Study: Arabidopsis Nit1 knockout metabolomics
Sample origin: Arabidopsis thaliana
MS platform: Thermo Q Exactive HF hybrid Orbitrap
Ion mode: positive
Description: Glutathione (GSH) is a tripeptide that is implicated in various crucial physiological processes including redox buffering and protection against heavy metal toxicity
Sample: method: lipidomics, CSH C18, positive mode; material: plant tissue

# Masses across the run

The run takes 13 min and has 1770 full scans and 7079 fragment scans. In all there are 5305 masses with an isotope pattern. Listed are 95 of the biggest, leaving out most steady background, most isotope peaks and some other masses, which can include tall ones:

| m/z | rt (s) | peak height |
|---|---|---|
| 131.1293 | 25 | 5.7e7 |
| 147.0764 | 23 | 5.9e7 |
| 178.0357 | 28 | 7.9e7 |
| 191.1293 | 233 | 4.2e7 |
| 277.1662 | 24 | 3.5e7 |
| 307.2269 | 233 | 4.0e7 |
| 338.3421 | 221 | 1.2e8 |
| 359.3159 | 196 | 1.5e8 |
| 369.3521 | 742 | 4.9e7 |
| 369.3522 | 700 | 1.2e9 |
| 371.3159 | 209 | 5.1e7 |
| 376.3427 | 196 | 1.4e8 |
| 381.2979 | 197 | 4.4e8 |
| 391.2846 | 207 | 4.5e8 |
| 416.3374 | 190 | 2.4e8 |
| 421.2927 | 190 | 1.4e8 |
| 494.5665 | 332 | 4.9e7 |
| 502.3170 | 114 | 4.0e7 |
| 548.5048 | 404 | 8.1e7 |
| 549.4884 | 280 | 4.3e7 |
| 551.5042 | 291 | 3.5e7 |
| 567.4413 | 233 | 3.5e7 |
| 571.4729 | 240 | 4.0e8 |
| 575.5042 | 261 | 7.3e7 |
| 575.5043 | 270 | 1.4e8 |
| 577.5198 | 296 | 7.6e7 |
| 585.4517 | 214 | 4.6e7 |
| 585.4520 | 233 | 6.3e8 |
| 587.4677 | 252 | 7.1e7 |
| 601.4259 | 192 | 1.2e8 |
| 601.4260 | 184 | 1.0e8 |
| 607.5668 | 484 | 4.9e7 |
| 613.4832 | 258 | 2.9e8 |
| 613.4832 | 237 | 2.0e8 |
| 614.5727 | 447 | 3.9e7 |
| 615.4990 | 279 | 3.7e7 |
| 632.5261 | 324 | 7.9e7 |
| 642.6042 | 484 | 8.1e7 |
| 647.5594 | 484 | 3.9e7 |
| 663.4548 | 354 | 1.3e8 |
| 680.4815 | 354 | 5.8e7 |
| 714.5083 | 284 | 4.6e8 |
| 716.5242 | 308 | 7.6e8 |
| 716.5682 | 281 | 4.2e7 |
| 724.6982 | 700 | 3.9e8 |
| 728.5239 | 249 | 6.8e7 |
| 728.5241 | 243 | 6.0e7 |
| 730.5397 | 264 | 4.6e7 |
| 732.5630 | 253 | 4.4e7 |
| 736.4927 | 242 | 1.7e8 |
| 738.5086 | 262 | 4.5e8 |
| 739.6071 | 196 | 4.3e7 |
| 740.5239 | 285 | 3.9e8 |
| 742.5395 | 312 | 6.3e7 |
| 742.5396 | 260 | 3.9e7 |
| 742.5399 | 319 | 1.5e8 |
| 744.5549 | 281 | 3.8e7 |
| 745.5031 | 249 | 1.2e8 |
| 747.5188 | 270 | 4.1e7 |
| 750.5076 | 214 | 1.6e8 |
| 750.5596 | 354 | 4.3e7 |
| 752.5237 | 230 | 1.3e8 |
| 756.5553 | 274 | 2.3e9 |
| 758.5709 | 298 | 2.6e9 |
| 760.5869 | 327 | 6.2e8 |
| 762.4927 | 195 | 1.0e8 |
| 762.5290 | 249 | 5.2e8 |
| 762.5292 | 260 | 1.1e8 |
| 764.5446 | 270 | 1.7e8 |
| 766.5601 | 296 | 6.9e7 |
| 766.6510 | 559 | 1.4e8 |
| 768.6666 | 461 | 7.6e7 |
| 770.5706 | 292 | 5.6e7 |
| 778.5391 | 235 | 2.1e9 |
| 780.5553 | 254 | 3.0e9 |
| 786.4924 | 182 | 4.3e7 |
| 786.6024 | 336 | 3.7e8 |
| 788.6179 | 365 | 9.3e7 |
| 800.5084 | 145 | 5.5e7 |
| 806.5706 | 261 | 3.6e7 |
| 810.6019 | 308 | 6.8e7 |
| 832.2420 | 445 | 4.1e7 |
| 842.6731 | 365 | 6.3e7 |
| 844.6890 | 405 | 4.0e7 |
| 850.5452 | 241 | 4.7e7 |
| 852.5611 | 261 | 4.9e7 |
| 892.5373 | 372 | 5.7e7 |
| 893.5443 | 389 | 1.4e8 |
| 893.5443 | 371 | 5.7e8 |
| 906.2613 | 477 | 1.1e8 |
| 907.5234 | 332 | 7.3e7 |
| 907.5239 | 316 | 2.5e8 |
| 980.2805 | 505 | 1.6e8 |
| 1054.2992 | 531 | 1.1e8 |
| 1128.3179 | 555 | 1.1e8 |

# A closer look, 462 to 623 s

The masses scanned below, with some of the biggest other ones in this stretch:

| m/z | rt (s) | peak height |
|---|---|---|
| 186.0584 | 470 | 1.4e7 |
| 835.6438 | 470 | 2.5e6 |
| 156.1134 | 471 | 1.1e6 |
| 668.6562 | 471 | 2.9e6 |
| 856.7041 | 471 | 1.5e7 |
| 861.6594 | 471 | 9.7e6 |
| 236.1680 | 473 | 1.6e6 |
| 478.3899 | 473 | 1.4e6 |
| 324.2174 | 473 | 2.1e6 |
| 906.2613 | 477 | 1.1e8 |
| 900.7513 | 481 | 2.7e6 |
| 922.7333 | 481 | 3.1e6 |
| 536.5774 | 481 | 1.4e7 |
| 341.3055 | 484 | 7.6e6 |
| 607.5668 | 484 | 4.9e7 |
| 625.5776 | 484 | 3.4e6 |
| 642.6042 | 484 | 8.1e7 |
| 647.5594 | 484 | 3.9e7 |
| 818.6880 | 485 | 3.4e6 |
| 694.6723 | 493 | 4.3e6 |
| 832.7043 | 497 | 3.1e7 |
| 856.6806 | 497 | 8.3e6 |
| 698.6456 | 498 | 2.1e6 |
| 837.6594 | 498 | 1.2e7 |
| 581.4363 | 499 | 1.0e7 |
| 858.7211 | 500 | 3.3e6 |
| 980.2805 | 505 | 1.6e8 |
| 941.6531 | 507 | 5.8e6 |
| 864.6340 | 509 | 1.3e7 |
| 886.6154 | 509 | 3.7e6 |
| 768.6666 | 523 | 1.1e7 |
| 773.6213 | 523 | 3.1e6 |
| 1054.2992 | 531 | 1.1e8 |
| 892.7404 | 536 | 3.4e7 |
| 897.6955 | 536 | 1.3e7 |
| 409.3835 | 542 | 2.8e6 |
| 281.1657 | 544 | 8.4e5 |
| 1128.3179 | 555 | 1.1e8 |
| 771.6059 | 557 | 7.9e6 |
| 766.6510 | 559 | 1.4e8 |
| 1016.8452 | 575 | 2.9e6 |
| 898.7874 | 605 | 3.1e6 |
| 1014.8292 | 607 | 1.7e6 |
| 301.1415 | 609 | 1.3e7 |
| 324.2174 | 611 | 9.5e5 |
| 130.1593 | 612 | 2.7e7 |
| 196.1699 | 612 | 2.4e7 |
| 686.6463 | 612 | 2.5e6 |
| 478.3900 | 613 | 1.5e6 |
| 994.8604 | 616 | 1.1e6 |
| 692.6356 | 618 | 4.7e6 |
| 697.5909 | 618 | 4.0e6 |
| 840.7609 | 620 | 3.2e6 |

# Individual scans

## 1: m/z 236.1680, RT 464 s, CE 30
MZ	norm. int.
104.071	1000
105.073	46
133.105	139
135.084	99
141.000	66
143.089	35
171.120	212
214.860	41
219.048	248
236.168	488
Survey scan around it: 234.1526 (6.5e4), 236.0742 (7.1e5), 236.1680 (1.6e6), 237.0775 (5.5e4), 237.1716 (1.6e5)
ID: Ranked ion formulas (unconfirmed): C11H26NO2S+, score 0.79. The first would be C11H25NO2S as [M+H]+. Under C11H26NO2S+: fragments: 171.120 C10H19S+, 135.084 C6H15OS+, 133.105 C7H17S+, 104.071 C4H10NO2+.

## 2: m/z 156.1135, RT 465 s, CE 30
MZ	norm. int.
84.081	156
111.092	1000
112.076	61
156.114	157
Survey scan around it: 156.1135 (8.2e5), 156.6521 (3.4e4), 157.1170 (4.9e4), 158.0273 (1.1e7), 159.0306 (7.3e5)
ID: Ion C7H14N3O+, likely [M+H]+ of C7H13N3O; structure open.
Assigned peaks: 84.081 C5H10N+ (C2H4N2O lost); 111.092 C6H11N2+ (CH3NO lost); 112.076 C6H10NO+ (CH4N2 lost); 156.114 C7H14N3O+ precursor

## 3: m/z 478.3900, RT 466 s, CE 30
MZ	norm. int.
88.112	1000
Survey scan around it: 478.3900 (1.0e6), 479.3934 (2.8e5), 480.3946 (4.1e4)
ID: Ion formula probably C29H52NO4+.
Assigned peaks: 88.112 C5H14N+

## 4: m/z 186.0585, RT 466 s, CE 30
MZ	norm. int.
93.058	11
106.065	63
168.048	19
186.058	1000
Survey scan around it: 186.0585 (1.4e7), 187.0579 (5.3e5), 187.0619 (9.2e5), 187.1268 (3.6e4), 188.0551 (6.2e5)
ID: Ion formula probably C8H12NO2S+. The call may need more than this one scan.
Assigned peaks: 93.058 C6H7N+•; 106.065 C7H8N+ (CH4O2S lost); 168.048 C8H10NOS+ (H2O lost); 186.058 C8H12NO2S+ precursor

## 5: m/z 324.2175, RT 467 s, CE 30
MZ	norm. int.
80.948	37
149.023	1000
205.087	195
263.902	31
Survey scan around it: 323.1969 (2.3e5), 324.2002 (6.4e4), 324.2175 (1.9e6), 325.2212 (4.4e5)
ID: Ion C18H30NO4+, likely [M+NH4]+ of C18H26O4; structure open.
Structure candidates for C18H26O4 [M+NH4]+, most likely first: 1-O-butyl 2-O-hexyl benzene-1,2-dicarboxylate, CCCCCCOC(=O)c1ccccc1C(=O)OCCCC, p=0.12; none of these, p=0.88
Assigned peaks: 149.023 C8H5O3+

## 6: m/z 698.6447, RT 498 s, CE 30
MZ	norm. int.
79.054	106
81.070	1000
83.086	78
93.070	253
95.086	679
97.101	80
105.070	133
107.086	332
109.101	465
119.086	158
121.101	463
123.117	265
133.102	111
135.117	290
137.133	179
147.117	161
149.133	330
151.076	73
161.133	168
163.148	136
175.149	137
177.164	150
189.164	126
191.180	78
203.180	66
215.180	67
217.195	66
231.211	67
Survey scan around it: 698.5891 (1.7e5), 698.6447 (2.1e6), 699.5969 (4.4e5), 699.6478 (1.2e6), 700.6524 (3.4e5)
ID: C46H84NO3+ fits the precursor's mass; [M+NH4]+ of C46H80O3. Structure not assigned.
Assigned peaks: 79.054 C6H7+; 81.070 C6H9+; 83.086 C6H11+; 93.070 C7H9+; 95.086 C7H11+; 97.101 C7H13+; 105.070 C8H9+; 107.086 C8H11+; 109.101 C8H13+; 119.086 C9H11+; 121.101 C9H13+; 123.117 C9H15+; 133.102 C10H13+; 135.117 C10H15+; 137.133 C10H17+; 147.117 C11H15+; 149.133 C11H17+; 151.076 C9H11O2+; 161.133 C12H17+; 163.148 C12H19+; 175.149 C13H19+; 177.164 C13H21+; 189.164 C14H21+; 191.180 C14H23+; 203.180 C15H23+; 215.180 C16H23+; 217.195 C16H25+; 231.211 C17H27+

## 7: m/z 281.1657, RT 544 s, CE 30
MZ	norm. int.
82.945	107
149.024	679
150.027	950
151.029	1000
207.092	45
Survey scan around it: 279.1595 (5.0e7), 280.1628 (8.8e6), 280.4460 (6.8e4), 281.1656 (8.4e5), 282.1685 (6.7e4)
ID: Ion formula probably C16H23O4+. The selected precursor is its M+2 isotope peak.

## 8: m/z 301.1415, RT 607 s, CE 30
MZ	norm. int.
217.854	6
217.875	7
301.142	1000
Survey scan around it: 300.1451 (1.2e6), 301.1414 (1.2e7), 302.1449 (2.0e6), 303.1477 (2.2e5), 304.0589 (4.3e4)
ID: Ion formula probably C16H22NaO4+. This scan alone may not settle the call.

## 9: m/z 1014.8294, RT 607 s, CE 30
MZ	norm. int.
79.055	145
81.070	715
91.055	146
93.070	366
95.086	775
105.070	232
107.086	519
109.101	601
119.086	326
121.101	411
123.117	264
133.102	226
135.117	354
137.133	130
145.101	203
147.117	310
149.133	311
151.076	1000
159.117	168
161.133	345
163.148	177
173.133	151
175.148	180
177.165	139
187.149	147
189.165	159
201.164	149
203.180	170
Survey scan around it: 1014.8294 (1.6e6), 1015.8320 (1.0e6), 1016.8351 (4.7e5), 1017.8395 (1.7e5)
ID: By mass alone: 163.148 C12H19+, 161.133 C12H17+, 159.117 C12H15+, 151.076 C9H11O2+, 149.133 C11H17+, 147.117 C11H15+, 145.101 C11H13+, 137.133 C10H17+, 135.117 C10H15+, 133.102 C10H13+, 123.117 C9H15+, 121.101 C9H13+, 119.086 C9H11+, 109.101 C8H13+, 107.086 C8H11+, 105.070 C8H9+, 95.086 C7H11+, 93.070 C7H9+, 91.055 C7H7+, 81.070 C6H9+, 79.055 C6H7+.

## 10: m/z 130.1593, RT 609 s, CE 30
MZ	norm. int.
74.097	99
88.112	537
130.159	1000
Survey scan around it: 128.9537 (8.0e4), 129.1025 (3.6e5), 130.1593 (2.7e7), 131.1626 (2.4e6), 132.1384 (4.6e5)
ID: The ion is C8H20N+. Class: Organonitrogen compounds.
Assigned peaks: 74.097 C4H12N+ (C4H8 lost); 88.112 C5H14N+ (C3H6 lost); 130.159 C8H20N+ precursor

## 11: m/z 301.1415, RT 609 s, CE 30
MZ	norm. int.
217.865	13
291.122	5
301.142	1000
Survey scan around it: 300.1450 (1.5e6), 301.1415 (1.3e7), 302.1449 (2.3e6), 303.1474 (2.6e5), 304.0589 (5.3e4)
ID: Ion formula probably C16H22NaO4+. This scan alone may not settle the call.

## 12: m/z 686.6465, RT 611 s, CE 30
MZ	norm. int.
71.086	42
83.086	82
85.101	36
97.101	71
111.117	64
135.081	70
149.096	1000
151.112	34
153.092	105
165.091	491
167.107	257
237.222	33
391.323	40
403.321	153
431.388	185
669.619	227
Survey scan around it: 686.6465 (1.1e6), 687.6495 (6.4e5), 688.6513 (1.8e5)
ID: [M+NH4]+ of C45H80O3; a weak lead is CCCCCCCCCCCCCCCC(=O)Oc1c(C)c(C)c2c(c1C)CCC(C)(CCCC(C)CCCC(C)CCCC(C)C)O2 or something close to it. Class: Prenol lipids.
Assigned peaks: 71.086 C5H11+; 83.086 C6H11+; 97.101 C7H13+; 111.117 C8H15+; 135.081 C9H11O+; 149.096 C10H13O+; 153.092 C9H13O2+; 165.091 C10H13O2+; 167.107 C10H15O2+; 403.321 C26H43O3+; 431.388 C29H51O2+; 669.619 C45H81O3+ (NH3 lost)

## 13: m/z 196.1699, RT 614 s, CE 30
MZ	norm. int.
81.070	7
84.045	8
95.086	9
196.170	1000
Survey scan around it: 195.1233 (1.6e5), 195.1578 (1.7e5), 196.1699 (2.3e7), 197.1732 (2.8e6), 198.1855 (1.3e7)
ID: The ion is C12H22NO+.
Assigned peaks: 81.070 C6H9+; 84.045 C4H6NO+; 95.086 C7H11+; 196.170 C12H22NO+ precursor

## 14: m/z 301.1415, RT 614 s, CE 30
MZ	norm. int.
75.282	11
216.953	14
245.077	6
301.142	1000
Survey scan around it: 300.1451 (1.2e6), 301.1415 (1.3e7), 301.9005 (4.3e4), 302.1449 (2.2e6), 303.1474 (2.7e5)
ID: The ion is C16H22NaO4+. This scan alone may not settle the call.

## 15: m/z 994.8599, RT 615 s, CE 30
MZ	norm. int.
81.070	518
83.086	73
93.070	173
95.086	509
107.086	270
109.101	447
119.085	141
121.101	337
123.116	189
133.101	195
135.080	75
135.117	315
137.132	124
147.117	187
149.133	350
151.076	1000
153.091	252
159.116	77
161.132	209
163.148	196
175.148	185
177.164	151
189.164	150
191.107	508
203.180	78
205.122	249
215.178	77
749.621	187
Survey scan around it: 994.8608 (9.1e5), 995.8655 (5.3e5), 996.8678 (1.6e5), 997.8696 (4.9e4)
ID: By mass alone: 163.148 C12H19+, 161.132 C12H17+, 151.076 C9H11O2+, 149.133 C11H17+, 147.117 C11H15+, 135.117 C10H15+, 133.101 C10H13+, 121.101 C9H13+, 119.085 C9H11+, 109.101 C8H13+, 107.086 C8H11+, 95.086 C7H11+, 93.070 C7H9+, 83.086 C6H11+, 81.070 C6H9+.

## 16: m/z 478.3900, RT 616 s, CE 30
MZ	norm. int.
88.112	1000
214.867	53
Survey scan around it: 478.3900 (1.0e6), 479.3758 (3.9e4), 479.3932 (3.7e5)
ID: Ion formula probably C29H52NO4+.
Assigned peaks: 88.112 C5H14N+

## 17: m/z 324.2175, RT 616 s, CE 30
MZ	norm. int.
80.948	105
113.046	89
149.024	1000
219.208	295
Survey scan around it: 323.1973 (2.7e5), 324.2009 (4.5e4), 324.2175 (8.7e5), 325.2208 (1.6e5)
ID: The ion is C18H30NO4+.
Assigned peaks: 149.024 C8H5O3+

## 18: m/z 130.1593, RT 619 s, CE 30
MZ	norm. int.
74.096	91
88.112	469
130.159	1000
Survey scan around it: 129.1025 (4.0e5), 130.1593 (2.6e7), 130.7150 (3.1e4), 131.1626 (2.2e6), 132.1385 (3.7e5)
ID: The ion is C8H20N+.
Assigned peaks: 74.096 C4H12N+ (C4H8 lost); 88.112 C5H14N+ (C3H6 lost); 130.159 C8H20N+ precursor

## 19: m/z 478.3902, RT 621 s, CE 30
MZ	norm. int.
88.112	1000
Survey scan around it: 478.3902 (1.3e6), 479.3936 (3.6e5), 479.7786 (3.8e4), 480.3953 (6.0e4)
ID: Ion formula probably C29H52NO4+. Class: Steroids and steroid derivatives.
Assigned peaks: 88.112 C5H14N+

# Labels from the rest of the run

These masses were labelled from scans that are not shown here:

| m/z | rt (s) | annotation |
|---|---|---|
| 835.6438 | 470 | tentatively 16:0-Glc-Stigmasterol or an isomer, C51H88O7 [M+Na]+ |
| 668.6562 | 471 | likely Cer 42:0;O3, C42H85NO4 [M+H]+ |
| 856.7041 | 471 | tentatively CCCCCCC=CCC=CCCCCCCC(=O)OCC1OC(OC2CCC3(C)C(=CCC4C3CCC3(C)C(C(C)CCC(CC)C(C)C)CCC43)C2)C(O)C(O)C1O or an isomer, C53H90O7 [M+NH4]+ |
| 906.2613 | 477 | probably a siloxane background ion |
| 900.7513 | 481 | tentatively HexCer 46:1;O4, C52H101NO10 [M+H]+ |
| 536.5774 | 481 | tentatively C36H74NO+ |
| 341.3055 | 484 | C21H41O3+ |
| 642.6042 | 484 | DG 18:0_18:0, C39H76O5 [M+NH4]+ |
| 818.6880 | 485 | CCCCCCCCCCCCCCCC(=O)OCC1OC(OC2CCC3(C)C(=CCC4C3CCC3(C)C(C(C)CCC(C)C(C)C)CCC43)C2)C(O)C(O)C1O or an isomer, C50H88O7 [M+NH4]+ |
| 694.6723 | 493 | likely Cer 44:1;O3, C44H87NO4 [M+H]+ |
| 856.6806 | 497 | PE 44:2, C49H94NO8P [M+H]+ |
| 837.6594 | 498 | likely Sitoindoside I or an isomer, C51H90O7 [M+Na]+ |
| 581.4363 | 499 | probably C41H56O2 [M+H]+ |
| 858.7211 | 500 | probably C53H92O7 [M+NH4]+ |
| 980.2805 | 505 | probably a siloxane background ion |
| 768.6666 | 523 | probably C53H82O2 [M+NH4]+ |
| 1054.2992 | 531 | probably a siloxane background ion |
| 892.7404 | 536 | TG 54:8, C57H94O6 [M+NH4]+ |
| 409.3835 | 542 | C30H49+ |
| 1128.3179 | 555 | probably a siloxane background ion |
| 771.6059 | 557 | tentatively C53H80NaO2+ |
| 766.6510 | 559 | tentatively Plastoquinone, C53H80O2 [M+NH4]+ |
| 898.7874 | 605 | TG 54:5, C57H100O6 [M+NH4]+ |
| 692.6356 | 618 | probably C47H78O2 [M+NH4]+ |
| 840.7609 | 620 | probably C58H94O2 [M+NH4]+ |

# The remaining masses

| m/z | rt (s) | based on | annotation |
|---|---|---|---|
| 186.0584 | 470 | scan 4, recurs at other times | tentatively C8H12NO2S+ (perhaps background, or a peak's tail) |
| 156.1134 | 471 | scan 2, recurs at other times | probably C7H13N3O [M+H]+ (perhaps background, or a peak's tail) |
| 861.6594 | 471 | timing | probably [M+Na]+ of the molecule that gives 856.7041 (C53H90O7) |
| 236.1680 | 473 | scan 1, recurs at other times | unknown (perhaps background, or a peak's tail) |
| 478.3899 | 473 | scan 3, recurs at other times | tentatively C29H52NO4+ (perhaps background, or a peak's tail) |
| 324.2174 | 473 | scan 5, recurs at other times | probably C18H26O4 [M+NH4]+ (perhaps background, or a peak's tail) |
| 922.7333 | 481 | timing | probably [M+Na]+ of the molecule that gives 900.7513 (tentatively HexCer 46:1;O4) |
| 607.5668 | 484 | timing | probably [M+H-H2O]+ of the molecule that gives 642.6042 (DG 18:0_18:0) |
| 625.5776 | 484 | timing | probably [M+H]+ of the molecule that gives 642.6042 (DG 18:0_18:0) |
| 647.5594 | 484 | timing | probably [M+Na]+ of the molecule that gives 642.6042 (DG 18:0_18:0) |
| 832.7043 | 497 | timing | probably [M+NH4]+ of the molecule that gives 837.6594 (likely Sitoindoside I or an isomer) |
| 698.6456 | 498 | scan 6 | probably C46H80O3 [M+NH4]+ |
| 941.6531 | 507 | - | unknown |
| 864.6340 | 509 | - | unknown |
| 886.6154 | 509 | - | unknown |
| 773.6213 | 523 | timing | probably [M+Na]+ of the molecule that gives 768.6666 (C53H82O2) |
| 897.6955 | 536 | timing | probably [M+Na]+ of the molecule that gives 892.7404 (TG 54:8) |
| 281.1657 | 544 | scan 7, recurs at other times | perhaps an isotope peak of C16H23O4+ (perhaps background, or a peak's tail) |
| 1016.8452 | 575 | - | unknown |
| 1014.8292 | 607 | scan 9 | unknown |
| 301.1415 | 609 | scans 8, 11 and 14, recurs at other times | tentatively C16H22NaO4+ (perhaps background, or a peak's tail) |
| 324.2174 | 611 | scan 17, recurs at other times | C18H30NO4+ (perhaps background, or a peak's tail) |
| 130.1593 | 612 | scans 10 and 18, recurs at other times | C8H20N+ (perhaps background, or a peak's tail) |
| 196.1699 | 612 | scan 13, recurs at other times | C12H22NO+ (perhaps background, or a peak's tail) |
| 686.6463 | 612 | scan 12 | tentatively CCCCCCCCCCCCCCCC(=O)Oc1c(C)c(C)c2c(c1C)CCC(C)(CCCC(C)CCCC(C)CCCC(C)C)O2 or an isomer, C45H80O3 [M+NH4]+ |
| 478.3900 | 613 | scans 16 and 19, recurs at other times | tentatively C29H52NO4+ (perhaps background, or a peak's tail) |
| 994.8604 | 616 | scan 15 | unknown |
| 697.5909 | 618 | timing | probably [M+Na]+ of the molecule that gives 692.6356 (C47H78O2) |

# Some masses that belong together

- At 471 s, 2 masses probably come from one molecule, tentatively CCCCCCC=CCC=CCCCCCCC(=O)OCC1OC(OC2CCC3(C)C(=CCC4C3CCC3(C)C(C(C)CCC(CC)C(C)C)CCC43)C2)C(O)C(O)C1O or an isomer (C53H90O7): 856.7041 [M+NH4]+ and 861.6594 [M+Na]+.
- At 481 s, 2 masses probably come from one molecule, tentatively HexCer 46:1;O4 (C52H101NO10): 900.7513 [M+H]+ and 922.7333 [M+Na]+.
- At 484 s, 4 masses probably come from one molecule, DG 18:0_18:0 (C39H76O5): 642.6042 [M+NH4]+, 625.5776 [M+H]+, 647.5594 [M+Na]+ and 607.5668 [M+H-H2O]+.
- At 498 s, 2 masses probably come from one molecule, likely Sitoindoside I or an isomer (C51H90O7): 837.6594 [M+Na]+ and 832.7043 [M+NH4]+.
- At 523 s, 2 masses probably come from one molecule, C53H82O2: 768.6666 [M+NH4]+ and 773.6213 [M+Na]+.
- At 536 s, 2 masses probably come from one molecule, TG 54:8 (C57H94O6): 892.7404 [M+NH4]+ and 897.6955 [M+Na]+.
- At 618 s, 2 masses probably come from one molecule, C47H78O2: 692.6356 [M+NH4]+ and 697.5909 [M+Na]+.